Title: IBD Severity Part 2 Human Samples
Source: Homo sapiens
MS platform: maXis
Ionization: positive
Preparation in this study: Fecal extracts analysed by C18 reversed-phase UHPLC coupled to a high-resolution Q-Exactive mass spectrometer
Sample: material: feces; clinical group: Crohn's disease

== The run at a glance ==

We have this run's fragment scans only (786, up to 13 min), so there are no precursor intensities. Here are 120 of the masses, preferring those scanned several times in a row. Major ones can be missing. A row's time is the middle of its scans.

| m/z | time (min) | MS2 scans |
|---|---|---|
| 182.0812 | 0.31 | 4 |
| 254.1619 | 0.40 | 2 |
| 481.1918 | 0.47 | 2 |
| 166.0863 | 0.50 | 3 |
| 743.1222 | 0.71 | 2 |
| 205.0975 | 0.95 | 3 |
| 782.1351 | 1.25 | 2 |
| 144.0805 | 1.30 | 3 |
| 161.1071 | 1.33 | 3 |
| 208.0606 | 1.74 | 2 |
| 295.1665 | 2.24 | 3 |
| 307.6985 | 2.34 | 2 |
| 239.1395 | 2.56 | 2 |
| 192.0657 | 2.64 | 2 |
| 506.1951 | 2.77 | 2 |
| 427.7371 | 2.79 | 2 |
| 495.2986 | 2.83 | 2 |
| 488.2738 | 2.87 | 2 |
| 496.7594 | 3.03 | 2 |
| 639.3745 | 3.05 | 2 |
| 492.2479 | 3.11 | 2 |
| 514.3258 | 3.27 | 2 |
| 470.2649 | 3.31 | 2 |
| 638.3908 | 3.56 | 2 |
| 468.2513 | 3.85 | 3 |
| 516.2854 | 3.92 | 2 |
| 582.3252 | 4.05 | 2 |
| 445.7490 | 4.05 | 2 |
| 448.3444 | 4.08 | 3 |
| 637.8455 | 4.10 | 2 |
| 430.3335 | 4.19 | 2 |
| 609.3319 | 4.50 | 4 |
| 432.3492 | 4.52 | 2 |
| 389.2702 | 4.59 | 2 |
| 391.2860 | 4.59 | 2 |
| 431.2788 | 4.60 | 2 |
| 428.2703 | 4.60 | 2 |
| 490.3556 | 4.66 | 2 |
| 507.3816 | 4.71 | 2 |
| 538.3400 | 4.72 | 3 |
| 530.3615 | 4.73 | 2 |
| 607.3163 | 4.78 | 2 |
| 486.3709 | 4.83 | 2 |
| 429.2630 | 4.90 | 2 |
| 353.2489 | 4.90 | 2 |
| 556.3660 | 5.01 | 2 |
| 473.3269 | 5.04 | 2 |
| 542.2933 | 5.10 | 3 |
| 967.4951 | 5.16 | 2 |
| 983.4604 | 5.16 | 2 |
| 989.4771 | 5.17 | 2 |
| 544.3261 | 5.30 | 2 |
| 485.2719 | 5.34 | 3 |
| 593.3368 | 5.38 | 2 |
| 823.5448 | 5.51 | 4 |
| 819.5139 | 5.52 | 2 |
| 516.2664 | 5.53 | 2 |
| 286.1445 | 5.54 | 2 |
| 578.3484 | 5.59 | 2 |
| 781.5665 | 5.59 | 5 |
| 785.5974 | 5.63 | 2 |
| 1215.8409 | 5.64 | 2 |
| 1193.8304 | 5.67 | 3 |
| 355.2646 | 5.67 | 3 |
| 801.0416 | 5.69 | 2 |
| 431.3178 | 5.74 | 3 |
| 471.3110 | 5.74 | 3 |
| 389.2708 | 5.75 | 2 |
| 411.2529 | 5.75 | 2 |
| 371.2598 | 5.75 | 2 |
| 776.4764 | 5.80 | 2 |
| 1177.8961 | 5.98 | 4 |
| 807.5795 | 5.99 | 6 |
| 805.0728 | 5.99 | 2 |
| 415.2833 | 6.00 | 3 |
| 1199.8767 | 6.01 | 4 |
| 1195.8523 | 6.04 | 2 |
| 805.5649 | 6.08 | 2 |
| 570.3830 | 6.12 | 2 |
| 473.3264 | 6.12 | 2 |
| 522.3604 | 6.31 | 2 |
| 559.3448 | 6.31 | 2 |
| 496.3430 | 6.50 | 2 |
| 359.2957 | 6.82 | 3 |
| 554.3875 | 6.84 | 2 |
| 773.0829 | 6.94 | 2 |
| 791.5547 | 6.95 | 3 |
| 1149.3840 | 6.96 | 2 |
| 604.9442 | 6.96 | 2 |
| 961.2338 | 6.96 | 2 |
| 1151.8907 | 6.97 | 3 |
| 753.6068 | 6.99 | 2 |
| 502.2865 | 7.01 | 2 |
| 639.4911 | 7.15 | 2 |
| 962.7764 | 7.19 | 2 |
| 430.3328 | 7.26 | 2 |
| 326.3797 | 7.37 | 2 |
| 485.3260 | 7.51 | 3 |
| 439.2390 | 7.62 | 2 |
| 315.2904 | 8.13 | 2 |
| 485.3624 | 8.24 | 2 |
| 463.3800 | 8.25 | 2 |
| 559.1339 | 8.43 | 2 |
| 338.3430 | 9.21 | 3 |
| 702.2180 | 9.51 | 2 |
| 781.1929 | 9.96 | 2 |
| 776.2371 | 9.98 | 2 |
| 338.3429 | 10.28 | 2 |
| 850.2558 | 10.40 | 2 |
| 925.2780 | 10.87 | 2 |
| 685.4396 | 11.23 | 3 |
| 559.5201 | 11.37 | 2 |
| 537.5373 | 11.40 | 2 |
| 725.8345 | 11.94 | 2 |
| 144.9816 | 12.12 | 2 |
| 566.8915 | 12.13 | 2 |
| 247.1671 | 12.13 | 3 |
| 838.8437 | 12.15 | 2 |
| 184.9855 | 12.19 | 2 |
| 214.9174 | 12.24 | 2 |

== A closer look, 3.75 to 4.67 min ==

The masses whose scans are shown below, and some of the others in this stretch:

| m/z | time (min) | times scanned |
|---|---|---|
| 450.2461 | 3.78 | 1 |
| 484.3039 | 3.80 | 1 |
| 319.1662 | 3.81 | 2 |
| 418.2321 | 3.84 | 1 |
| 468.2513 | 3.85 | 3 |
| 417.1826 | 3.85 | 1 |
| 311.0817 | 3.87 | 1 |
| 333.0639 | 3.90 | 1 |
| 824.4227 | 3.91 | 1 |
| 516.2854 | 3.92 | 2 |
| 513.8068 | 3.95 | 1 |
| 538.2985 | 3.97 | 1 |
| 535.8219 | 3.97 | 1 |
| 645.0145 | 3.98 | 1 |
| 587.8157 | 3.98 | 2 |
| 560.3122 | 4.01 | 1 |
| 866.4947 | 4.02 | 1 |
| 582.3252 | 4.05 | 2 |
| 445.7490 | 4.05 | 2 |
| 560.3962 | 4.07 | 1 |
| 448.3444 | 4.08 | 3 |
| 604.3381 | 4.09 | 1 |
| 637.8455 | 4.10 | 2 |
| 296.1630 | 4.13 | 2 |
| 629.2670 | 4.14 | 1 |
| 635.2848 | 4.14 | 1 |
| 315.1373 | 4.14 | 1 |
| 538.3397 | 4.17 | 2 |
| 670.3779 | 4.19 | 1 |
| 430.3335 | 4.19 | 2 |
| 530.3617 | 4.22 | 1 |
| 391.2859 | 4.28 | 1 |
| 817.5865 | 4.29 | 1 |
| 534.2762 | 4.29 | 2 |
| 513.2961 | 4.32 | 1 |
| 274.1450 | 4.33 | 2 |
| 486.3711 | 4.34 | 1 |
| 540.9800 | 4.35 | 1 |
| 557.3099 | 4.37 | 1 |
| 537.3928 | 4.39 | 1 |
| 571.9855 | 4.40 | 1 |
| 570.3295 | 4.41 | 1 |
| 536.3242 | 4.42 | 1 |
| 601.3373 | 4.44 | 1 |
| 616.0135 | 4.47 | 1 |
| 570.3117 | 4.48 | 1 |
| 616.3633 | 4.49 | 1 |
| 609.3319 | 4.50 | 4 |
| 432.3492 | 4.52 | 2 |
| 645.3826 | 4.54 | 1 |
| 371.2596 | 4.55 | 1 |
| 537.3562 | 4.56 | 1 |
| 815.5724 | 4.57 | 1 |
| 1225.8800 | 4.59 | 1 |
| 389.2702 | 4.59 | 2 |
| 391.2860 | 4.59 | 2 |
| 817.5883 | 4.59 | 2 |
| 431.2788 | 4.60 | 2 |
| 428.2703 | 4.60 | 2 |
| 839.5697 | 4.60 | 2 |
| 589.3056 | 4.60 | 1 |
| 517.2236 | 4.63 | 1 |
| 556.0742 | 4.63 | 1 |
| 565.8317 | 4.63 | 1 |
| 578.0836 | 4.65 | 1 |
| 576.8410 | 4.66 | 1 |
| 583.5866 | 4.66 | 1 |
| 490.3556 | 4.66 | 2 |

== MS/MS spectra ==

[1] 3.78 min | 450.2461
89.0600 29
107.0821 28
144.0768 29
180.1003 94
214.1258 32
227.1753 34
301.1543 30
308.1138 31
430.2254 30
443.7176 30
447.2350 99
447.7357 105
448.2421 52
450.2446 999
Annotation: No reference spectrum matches. No formula scored well. Fragments with one fitting formula: 89.0600 C4H9O2+.

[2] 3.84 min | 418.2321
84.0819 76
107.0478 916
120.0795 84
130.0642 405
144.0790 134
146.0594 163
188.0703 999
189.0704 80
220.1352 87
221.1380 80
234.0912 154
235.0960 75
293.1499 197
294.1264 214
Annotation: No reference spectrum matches. No formula scored well. Fragments with one fitting formula: 144.0790 C10H10N+, 130.0642 C9H8N+, 120.0795 C8H10N+.

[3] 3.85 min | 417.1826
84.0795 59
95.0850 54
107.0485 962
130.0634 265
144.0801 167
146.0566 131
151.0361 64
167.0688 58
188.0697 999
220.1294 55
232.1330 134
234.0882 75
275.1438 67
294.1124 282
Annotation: Likely formula C25H24N2O4 ([M+H]+, ion C25H25N2O4+).
Peak assignments:
- 294.1124 C21H14N2+•
- 234.0882 C16H12NO+
- 188.0697 C11H10NO2+
- 167.0688 C9H11O3+
- 144.0801 C10H10N+
- 130.0634 C9H8N+
- 107.0485 C7H7O+
- 95.0850 C7H11+
- 84.0795 C5H10N+

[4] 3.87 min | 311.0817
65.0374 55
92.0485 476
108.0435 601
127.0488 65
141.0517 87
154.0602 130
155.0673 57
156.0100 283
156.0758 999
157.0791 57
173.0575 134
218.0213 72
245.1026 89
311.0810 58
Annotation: Putatively Sulfadimethoxine (C12H14N4O4S, [M+H]+): c1(S(=O)(=O)Nc2cc(OC)nc(OC)n2)ccc(N)cc1.
Peak assignments:
- 311.0810 C12H15N4O4S+ precursor
- 245.1026 C12H13N4O2+ (loss of H2O2S)
- 218.0213 C6H8N3O4S+ (*S(=O)(=O)Nc1cc(OC)nc(OC)n1)
- 156.0758 C6H10N3O2+ (*Nc1cc(OC)nc(OC)n1)
- 156.0100 C6H6NO2S+ (*S(=O)(=O)c1ccc(N)cc1)
- 154.0602 C6H8N3O2+ (*Nc1cc(OC)nc(OC)n1)
- 127.0488 C5H7N2O2+
- 108.0435 C6H6NO+
- 92.0485 C6H6N+ (*c1ccc(N)cc1)
- 65.0374 C5H5+

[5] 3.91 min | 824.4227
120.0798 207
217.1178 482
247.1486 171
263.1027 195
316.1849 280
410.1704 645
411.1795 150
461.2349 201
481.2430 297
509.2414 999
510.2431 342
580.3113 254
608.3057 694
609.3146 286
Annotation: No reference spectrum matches. No formula scored well. Fragments with one fitting formula: 120.0798 C8H10N+.

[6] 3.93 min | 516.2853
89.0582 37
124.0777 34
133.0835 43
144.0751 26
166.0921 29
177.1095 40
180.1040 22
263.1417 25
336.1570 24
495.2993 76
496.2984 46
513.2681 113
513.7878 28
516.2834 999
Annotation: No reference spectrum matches. No formula scored well. Fragments with one fitting formula: 144.0751 C5H10N3O2+, 89.0582 C4H9O2+.

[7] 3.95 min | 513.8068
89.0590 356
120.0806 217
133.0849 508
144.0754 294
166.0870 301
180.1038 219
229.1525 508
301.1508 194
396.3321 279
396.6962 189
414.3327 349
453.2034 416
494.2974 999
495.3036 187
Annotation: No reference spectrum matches. No formula scored well. Fragments with one fitting formula: 120.0806 C8H10N+, 89.0590 C4H9O2+.

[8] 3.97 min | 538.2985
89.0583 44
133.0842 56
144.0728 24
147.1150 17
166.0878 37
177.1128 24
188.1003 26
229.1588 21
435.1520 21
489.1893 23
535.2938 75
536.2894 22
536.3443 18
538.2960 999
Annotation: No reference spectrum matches. No formula scored well. Fragments with one fitting formula: 147.1150 C11H15+, 89.0583 C4H9O2+.

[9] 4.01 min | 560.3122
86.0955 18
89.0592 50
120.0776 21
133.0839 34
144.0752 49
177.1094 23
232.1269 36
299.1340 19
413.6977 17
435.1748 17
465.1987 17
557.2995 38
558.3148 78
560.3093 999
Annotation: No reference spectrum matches. No formula scored well. Fragments with one fitting formula: 89.0592 C4H9O2+, 86.0955 C5H12N+.

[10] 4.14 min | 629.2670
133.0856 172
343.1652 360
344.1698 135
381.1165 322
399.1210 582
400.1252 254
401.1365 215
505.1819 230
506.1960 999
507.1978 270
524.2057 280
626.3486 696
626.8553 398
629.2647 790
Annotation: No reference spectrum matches. No formula scored well. Fragments with one fitting formula: 133.0856 C6H13O3+.

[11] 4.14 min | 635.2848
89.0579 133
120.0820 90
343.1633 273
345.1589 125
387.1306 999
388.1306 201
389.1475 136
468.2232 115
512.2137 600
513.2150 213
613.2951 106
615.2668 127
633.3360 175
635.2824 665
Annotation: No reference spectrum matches. No formula scored well. Fragments with one fitting formula: 89.0579 C4H9O2+.

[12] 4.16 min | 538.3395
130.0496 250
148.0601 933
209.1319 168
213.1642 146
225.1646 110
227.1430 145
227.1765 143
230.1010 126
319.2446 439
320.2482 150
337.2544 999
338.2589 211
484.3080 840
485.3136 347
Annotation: Glu-CA, C29H47NO8, [M+H]+, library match (level 2). SMILES C1CC2C3C(O)CC4CC(O)CCC4(C)C3CC(O)C2(C)C1C(C)CCC(=O)NC(CCC(=O)O)C(=O)O.
Peak assignments:
- 337.2544 C17H37O6+
- 319.2446 C17H35O5+
- 230.1010 C10H16NO5+ (*C(C)CCC(=O)NC(CCC(=O)O)C(=O)O)
- 227.1765 C17H23+
- 209.1319 C16H17+
- 148.0601 C5H10NO4+ (*NC(CCC(=O)O)C(=O)O)
- 130.0496 C5H8NO3+

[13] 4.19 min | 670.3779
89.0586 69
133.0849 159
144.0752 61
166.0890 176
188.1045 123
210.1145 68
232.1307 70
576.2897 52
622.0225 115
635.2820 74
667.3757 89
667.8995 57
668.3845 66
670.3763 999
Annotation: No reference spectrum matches. No formula scored well. Fragments with one fitting formula: 89.0586 C4H9O2+.

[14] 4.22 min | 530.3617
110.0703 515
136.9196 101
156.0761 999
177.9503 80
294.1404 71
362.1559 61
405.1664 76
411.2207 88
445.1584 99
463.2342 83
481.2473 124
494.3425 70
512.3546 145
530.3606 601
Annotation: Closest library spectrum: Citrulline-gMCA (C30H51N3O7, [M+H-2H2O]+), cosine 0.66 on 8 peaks; too weak to name it. Tentative formulas, best first: C30H48N3O5+ 0.24; C26H54NNaO6P+ 0.09.

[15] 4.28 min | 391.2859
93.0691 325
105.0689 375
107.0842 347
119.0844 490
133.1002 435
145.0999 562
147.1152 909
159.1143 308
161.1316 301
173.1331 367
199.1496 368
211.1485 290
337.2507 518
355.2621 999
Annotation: Likely formula C24H40O5 ([M+H-H2O]+, ion C24H39O4+).
Chance of each structure:
- 3alpha,12alpha-Dihydroxy-5beta-chol-8-en-24-oic Acid, CC(CCC(=O)O)C1CCC2C3=C(CC(O)C21C)C1(C)CCC(O)CC1CC3 as [M+H]+, p=0.16
- cholic acid, CC(CCC(=O)O)C1CCC2C3C(O)CC4CC(O)CCC4(C)C3CC(O)C12C as [M+H-H2O]+, p=0.10
- avicholic acid, CC(CCC(=O)O)C1C(O)CC2C3C(O)CC4CC(O)CCC4(C)C3CCC21C as [M+H-H2O]+, p=0.03
- other, p=0.71
Peak assignments:
- 355.2621 C24H35O2+ (loss of 2 H2O)
- 337.2507 C24H33O+ (loss of 3 H2O)
- 161.1316 C12H17+
- 159.1143 C12H15+
- 147.1152 C11H15+
- 145.0999 C11H13+
- 133.1002 C10H13+
- 119.0844 C9H11+
- 107.0842 C8H11+
- 105.0689 C8H9+
- 93.0691 C7H9+

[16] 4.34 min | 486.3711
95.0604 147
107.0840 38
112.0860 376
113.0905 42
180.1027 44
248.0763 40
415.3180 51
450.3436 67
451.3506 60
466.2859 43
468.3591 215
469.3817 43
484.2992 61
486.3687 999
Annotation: Likely formula C29H47N3O3 ([M+H]+, ion C29H48N3O3+).
Peak assignments:
- 486.3687 C29H48N3O3+ precursor
- 451.3506 C29H45N3O+•
- 450.3436 C29H44N3O+ (loss of 2 H2O)
- 415.3180 C27H43O3+ (loss of C2H5N3)
- 112.0860 C5H10N3+
- 107.0840 C8H11+
- 95.0604 C5H7N2+

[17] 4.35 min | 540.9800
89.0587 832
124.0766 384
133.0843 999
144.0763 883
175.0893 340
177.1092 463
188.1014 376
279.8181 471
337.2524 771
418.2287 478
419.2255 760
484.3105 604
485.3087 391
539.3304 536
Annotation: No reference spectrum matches. No formula scored well. Fragments with one fitting formula: 89.0587 C4H9O2+.

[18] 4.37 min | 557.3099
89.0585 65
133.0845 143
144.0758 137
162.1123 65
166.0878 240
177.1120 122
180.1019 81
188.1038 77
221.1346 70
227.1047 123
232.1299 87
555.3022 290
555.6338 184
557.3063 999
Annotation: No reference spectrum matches. No formula scored well. Fragments with one fitting formula: 89.0585 C4H9O2+.

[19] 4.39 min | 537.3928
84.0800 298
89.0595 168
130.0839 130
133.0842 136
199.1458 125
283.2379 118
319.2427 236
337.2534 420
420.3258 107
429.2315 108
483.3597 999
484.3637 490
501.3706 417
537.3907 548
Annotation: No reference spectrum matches. No formula scored well. Fragments with one fitting formula: 89.0595 C4H9O2+, 84.0800 C5H10N+.

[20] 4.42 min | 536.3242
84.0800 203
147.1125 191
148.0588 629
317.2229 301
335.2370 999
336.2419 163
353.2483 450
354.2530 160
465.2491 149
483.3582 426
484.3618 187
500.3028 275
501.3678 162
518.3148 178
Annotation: Ion formula probably C29H46NO8+.

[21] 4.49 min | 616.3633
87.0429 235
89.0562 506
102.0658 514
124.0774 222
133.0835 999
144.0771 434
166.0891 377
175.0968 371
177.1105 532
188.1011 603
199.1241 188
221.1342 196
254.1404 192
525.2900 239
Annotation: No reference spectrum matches. No formula scored well. Mass differences fit C3H9NO2 to 525.2900. Fragments with one fitting formula: 87.0429 C4H7O2+.

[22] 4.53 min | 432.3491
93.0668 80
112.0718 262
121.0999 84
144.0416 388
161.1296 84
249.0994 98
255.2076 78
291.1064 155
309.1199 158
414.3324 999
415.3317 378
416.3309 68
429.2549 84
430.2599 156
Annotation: Composition C27H46NO3+; not identified further. Some main peaks are unassigned, so the spectrum may be mixed.

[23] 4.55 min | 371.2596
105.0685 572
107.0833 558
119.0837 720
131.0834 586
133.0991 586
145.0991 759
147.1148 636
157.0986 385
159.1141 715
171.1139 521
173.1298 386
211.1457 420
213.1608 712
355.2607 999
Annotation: Composition C24H35O3+; not identified further. Class: Steroids and steroid derivatives.
Peak assignments:
- 213.1608 C16H21+
- 211.1457 C16H19+
- 173.1298 C13H17+
- 147.1148 C11H15+
- 145.0991 C11H13+
- 133.0991 C10H13+
- 131.0834 C10H11+
- 119.0837 C9H11+
- 105.0685 C8H9+

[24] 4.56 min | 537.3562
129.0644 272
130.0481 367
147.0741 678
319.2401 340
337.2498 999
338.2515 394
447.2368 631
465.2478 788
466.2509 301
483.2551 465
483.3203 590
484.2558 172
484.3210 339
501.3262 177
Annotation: Composition C29H49N2O7+; not identified further.

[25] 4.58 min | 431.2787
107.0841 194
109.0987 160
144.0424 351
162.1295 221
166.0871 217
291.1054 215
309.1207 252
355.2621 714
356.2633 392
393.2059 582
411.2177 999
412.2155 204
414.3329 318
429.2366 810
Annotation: Ion formula probably C24H40NaO5+.

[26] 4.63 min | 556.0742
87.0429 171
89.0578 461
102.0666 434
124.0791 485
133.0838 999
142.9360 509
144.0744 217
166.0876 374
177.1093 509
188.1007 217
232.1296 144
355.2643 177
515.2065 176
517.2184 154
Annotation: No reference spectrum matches. No formula scored well. Fragments with one fitting formula: 144.0744 C5H10N3O2+, 89.0578 C4H9O2+, 87.0429 C4H7O2+.

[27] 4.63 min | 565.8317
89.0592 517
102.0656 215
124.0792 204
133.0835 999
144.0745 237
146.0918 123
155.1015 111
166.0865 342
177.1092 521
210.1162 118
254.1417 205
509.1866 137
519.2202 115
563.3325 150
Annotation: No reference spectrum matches. No formula scored well. Fragments with one fitting formula: 144.0745 C5H10N3O2+, 89.0592 C4H9O2+.

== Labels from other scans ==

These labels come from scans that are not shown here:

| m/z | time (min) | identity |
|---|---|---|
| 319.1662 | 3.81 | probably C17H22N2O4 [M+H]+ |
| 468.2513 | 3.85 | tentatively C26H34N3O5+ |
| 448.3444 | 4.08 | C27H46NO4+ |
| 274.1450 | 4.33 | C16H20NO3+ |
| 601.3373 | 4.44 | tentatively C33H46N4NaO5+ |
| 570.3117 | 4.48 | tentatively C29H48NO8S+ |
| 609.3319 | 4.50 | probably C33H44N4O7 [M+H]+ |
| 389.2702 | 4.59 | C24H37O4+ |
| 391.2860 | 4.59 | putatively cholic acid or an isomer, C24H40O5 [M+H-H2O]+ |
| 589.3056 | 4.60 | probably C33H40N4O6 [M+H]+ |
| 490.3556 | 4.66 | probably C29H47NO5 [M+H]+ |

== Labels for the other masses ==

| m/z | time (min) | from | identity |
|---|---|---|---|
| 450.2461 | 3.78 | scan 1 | unlabelled |
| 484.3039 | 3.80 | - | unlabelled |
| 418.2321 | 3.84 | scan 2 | unlabelled |
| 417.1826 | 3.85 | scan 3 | probably C25H24N2O4 [M+H]+ |
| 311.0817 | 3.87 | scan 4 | putatively Sulfadimethoxine, C12H14N4O4S [M+H]+, often an added standard |
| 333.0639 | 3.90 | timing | probably [M+Na]+ of the molecule that gives 311.0817 (putatively Sulfadimethoxine), often an added standard |
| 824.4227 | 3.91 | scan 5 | unlabelled |
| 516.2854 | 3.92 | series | probably an ethoxylated polymer, in a series with steps of C2H4O |
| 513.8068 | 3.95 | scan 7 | unlabelled |
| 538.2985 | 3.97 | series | probably an ethoxylated polymer, in a series with steps of C2H4O |
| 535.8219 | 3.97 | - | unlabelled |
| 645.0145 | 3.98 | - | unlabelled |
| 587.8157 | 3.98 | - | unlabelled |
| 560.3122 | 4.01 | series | probably an ethoxylated polymer, in a series with steps of C2H4O |
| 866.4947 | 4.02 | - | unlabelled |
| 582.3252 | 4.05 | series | probably an ethoxylated polymer, in a series with steps of C2H4O |
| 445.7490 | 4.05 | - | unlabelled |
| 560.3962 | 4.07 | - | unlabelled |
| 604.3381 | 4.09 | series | probably an ethoxylated polymer, in a series with steps of C2H4O |
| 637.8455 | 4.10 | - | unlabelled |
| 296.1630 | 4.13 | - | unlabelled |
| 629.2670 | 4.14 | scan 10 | unlabelled |
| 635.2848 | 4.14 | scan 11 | unlabelled |
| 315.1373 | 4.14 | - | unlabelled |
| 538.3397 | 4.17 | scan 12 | putatively Glu-CA, C29H47NO8 [M+H]+ |
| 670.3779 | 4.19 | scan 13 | unlabelled |
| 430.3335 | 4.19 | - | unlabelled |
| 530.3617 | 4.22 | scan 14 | unlabelled |
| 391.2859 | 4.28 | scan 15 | probably C24H40O5 [M+H-H2O]+ |
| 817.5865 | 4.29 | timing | probably [2M+H]+ of the molecule that gives 391.2859 (C24H40O5) |
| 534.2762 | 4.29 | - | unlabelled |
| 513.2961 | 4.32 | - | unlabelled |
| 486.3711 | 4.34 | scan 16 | probably C29H47N3O3 [M+H]+ |
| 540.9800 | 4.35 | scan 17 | unlabelled |
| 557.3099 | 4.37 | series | probably an ethoxylated polymer, in a series with steps of C2H4O |
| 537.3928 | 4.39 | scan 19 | unlabelled |
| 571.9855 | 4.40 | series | probably an ethoxylated polymer, in a series with steps of C2H4O |
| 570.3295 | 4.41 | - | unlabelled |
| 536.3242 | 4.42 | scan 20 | tentatively C29H46NO8+ |
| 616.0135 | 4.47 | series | probably an ethoxylated polymer, in a series with steps of C2H4O |
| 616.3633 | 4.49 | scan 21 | unlabelled |
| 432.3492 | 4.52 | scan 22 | probably C27H46NO3+ (the spectrum may be mixed) |
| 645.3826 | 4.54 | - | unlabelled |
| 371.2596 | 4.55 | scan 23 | C24H35O3+ |
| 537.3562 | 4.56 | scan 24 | probably C29H49N2O7+ |
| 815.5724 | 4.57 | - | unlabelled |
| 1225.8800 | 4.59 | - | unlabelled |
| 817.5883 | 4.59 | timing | probably [2M+H]+ of the molecule that gives 391.2860 (putatively cholic acid or an isomer) |
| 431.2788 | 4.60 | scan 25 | tentatively C24H40NaO5+ |
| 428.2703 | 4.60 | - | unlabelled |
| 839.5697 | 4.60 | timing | probably [2M+Na]+ of the molecule that gives 391.2860 (putatively cholic acid or an isomer) |
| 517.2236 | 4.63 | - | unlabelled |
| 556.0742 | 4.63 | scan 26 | unlabelled |
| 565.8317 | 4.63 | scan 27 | unlabelled |
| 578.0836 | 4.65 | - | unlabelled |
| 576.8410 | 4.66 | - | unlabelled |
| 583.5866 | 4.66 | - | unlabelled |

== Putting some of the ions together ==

- At 3.87 min, 2 masses probably come from one molecule, putatively Sulfadimethoxine (C12H14N4O4S), often an added standard: 311.0817 [M+H]+ and 333.0639 [M+Na]+.
- At 4.28 min, 2 masses probably come from one molecule, C24H40O5: 391.2859 [M+H-H2O]+ and 817.5865 [2M+H]+.
- At 4.59 min, 3 masses probably come from one molecule, putatively cholic acid or an isomer (C24H40O5): 391.2860 [M+H-H2O]+, 817.5883 [2M+H]+ and 839.5697 [2M+Na]+.